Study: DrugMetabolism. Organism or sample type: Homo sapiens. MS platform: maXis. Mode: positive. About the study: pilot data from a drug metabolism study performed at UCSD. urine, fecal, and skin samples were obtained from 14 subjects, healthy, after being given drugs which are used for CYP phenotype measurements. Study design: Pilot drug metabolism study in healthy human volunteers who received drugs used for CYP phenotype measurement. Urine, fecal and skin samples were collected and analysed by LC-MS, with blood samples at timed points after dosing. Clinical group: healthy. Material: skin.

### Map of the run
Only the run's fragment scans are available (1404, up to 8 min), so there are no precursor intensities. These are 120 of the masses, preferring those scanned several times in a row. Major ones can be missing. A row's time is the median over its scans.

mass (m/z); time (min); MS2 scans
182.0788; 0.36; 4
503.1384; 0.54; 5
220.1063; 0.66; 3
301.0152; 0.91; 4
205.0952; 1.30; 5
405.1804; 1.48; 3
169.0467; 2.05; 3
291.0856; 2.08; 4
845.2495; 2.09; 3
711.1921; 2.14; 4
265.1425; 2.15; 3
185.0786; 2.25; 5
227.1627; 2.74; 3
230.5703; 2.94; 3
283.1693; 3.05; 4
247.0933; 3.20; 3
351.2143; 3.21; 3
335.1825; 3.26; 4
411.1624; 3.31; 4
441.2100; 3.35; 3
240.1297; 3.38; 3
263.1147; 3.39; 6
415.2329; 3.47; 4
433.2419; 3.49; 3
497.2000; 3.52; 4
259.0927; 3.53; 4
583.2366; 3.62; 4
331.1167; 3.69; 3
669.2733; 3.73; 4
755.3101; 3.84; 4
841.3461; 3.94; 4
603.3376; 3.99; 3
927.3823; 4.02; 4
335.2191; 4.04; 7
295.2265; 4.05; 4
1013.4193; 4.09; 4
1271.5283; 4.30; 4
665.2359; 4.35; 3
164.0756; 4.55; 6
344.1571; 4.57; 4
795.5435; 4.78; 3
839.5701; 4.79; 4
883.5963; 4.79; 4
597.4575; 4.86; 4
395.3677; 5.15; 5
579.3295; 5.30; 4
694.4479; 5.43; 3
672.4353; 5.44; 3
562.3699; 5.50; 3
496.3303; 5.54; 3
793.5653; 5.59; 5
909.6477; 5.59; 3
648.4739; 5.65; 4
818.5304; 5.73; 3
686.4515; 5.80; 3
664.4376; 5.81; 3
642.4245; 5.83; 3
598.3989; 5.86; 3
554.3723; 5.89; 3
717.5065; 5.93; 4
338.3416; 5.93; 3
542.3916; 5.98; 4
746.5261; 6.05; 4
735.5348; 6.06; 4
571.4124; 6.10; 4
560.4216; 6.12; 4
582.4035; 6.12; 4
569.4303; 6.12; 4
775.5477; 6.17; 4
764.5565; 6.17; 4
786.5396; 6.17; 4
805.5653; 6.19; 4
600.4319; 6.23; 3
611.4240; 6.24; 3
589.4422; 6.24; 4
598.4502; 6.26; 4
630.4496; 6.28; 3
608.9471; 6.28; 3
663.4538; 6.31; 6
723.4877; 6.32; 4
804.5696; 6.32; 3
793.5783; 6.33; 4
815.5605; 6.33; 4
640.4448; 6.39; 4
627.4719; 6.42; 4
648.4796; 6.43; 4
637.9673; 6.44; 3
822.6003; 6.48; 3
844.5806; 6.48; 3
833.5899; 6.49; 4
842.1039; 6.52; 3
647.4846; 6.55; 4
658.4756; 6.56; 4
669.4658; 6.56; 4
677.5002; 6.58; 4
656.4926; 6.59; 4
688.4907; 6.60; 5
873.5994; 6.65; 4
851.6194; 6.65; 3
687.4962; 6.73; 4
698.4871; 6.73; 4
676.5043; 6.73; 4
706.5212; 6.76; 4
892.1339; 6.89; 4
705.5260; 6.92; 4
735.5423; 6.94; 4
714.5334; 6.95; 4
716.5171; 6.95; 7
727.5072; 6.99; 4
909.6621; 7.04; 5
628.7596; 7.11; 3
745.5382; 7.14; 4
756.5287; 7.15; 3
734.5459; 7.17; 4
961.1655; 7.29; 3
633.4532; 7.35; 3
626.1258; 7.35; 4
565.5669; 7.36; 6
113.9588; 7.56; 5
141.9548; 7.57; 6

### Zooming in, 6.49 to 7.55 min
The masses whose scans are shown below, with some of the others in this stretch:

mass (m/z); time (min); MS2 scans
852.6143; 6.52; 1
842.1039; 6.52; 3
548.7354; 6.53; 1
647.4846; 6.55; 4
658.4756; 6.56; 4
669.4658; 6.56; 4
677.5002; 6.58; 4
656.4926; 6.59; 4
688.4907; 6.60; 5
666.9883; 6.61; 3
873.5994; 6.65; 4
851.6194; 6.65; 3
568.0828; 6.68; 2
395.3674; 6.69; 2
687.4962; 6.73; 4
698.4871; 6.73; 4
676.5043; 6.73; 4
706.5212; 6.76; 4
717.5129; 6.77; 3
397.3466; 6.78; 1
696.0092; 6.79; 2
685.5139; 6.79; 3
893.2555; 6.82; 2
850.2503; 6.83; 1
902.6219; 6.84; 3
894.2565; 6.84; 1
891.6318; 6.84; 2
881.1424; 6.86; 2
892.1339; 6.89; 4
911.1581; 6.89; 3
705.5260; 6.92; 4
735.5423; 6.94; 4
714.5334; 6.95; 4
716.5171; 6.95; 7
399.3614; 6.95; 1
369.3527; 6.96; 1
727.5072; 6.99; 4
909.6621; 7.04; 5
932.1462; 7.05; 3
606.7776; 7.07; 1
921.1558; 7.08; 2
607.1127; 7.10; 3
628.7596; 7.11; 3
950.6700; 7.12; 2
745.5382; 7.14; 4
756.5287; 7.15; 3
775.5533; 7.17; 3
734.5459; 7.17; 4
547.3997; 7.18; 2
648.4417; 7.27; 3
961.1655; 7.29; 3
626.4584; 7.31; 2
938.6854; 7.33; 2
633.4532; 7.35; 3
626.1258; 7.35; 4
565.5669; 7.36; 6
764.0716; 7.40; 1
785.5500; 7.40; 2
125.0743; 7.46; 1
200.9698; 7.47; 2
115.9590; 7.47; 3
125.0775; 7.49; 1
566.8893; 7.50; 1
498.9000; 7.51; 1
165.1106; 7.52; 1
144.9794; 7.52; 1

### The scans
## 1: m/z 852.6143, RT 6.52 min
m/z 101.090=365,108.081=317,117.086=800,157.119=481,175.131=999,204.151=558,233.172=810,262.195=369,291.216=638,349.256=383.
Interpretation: Tentative composition C48H87NO9P+. This ion alone may not settle the call. Confidence 0.53.
Peak assignments:
108.081 C7H10N+
175.131 C9H19O3+
233.172 C12H25O4+
291.216 C15H31O5+
349.256 C18H37O6+

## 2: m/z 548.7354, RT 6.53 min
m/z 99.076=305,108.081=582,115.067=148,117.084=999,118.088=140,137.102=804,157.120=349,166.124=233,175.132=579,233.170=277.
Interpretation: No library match. No confident formula. By mass alone: 166.124 C10H16NO+, 108.081 C7H10N+.

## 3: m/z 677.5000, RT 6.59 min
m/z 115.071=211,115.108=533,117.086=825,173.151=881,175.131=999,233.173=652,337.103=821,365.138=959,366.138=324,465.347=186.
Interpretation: Tentative composition C37H70N2NaO7+. A better scan would help confirm this.

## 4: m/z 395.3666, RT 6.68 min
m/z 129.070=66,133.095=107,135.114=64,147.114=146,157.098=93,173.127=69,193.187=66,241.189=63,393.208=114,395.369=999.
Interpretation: Tentative composition C29H47+. A better scan would help confirm this.

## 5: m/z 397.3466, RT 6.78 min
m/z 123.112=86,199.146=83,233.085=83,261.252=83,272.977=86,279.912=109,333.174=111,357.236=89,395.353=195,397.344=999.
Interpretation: Tentative composition C28H45O+. A better scan would help confirm this.

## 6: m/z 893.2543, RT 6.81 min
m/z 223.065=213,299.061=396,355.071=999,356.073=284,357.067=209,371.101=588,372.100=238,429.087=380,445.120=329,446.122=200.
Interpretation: Likely siloxane background ion. A better scan would help confirm this. Confidence 0.93.

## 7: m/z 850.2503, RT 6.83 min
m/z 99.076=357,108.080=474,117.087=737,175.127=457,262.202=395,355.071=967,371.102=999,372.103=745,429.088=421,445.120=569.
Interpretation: Likely siloxane background ion. A better scan would help confirm this. Confidence 0.93.

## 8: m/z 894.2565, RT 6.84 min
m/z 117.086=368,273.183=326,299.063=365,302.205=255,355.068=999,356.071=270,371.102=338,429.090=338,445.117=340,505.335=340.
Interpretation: Likely siloxane background ion. A better scan would help confirm this. Confidence 0.93.

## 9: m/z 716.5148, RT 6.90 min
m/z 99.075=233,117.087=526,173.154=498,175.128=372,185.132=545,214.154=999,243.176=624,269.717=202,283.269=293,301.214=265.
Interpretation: Tentative composition C35H74NO13+. This spectrum alone may not be enough to confirm it.

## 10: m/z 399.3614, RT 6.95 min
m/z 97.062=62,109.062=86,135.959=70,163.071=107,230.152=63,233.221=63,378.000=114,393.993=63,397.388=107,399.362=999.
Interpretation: Tentative composition C28H47O+. A better scan would help confirm this.

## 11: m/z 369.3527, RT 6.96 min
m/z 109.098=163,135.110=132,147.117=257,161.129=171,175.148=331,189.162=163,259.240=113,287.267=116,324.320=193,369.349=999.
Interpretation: Ion formula C27H45+; adduct and structure open. A better scan would help confirm this.

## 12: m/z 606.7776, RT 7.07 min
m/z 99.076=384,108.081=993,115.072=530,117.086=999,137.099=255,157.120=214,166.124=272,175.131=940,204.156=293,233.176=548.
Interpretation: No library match. No confident formula. By mass alone: 108.081 C7H10N+.

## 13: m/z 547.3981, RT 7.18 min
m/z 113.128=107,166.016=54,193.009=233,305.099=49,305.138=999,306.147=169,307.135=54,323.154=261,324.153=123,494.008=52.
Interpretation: Ion C33H55O6+, likely [M+H]+ of C33H54O6; structure open. A better scan would help confirm this. Confidence 0.85.
Structure candidates for C33H54O6 [M+H]+, most likely first:
Tris(2-ethylhexyl)trimellitate, CCCCC(CC)COC(=O)c1ccc(C(=O)OCC(CC)CCCC)c(C(=O)OCC(CC)CCCC)c1 0.17
trioctyl benzene-1,2,4-tricarboxylate, CCCCCCCCOC(=O)c1ccc(C(=O)OCCCCCCCC)c(C(=O)OCCCCCCCC)c1 0.13
something else 0.70
Peak assignments:
305.138 C17H21O5+

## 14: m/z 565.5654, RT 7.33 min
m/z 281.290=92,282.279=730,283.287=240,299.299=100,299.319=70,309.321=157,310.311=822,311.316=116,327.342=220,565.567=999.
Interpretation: Likely N-[2-(hexadecanoylamino)ethyl]octadecanamide, CCCCCCCCCCCCCCCCCC(=O)NCCNC(=O)CCCCCCCCCCCCCCC or a close isomer (C36H72N2O2, [M+H]+). Confidence 0.71.
Peak assignments:
282.279 C18H36NO+
310.311 C20H40NO+
565.567 precursor

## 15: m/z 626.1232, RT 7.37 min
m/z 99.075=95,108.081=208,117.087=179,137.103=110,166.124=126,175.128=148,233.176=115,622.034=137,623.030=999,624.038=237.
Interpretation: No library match. No confident formula. By mass alone: 166.124 C10H16NO+, 108.081 C7H10N+.

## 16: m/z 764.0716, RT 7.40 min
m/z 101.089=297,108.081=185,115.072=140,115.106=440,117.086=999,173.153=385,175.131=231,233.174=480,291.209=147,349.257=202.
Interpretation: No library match. No confident formula. By mass alone: 108.081 C7H10N+.

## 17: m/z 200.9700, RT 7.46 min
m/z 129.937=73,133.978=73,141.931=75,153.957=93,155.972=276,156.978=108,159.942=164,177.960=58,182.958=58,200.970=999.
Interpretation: Likely inorganic or metal-containing ion. A better scan would help confirm this. Confidence 0.74.

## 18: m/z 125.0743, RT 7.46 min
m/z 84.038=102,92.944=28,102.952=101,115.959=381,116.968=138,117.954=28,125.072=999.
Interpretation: Likely inorganic or metal-containing ion. Confidence 0.80.

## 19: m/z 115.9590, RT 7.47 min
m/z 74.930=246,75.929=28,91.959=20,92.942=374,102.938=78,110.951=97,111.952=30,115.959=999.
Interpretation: Likely inorganic or metal-containing ion. Confidence 0.80.

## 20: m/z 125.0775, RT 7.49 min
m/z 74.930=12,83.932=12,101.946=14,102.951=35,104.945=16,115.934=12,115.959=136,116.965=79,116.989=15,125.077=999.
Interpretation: Likely inorganic or metal-containing ion. Confidence 0.80.

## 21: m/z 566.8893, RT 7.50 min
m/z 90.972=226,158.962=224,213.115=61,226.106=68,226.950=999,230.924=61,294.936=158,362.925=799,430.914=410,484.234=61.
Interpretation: Likely salt cluster ion. Confidence 0.80.

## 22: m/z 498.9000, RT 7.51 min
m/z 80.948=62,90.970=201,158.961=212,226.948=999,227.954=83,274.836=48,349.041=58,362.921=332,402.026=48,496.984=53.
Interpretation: Likely salt cluster ion. Confidence 0.80.

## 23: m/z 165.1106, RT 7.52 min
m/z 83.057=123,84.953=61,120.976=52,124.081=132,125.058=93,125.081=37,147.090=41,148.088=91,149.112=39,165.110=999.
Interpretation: Tentative composition C6H14N4Na+. This spectrum alone may not be enough to confirm it.

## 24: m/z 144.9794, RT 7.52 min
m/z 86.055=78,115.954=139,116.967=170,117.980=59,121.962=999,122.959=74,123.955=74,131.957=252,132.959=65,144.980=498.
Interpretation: Likely inorganic or metal-containing ion. A better scan would help confirm this. Confidence 0.78.

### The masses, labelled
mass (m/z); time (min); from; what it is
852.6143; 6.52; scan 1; tentatively C48H87NO9P+
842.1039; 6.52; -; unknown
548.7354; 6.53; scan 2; unknown
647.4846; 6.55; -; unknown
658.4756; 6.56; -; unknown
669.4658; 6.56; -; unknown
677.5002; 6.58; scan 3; tentatively C37H70N2NaO7+
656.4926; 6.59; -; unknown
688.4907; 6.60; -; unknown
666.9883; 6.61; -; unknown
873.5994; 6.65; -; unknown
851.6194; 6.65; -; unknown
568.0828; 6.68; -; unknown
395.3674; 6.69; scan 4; tentatively C29H47+
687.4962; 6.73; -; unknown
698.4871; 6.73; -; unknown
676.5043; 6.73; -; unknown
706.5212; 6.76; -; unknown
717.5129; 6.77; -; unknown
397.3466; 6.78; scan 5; tentatively C28H45O+
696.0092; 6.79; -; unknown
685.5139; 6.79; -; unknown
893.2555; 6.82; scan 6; probably a siloxane background ion
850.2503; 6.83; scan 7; probably a siloxane background ion
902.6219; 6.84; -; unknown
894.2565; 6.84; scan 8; probably a siloxane background ion
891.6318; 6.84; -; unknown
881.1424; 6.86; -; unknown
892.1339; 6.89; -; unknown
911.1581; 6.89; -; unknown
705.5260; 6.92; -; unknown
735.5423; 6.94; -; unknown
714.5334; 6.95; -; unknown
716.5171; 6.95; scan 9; tentatively C35H74NO13+
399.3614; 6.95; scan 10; tentatively C28H47O+
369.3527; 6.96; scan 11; probably C27H45+
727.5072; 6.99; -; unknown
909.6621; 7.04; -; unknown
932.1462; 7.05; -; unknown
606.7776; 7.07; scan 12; unknown
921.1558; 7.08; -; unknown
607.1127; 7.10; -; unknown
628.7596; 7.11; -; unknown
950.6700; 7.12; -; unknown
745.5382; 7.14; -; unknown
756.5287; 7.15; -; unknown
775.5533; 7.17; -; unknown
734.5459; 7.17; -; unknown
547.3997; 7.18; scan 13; probably C33H54O6 [M+H]+
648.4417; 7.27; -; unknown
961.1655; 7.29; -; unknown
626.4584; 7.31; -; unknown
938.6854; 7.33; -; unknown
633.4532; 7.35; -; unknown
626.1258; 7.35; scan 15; unknown
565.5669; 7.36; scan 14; likely N-[2-(hexadecanoylamino)ethyl]octadecanamide or an isomer, C36H72N2O2 [M+H]+, usually a lab contaminant
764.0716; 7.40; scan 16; unknown
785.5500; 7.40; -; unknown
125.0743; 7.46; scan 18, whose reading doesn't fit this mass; unknown
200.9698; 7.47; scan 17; probably an inorganic or metal-containing ion
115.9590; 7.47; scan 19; probably an inorganic or metal-containing ion
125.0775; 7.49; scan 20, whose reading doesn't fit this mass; unknown
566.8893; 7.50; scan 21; probably a salt cluster ion
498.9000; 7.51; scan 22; probably a salt cluster ion
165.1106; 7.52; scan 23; tentatively C6H14N4Na+
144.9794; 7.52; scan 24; probably an inorganic or metal-containing ion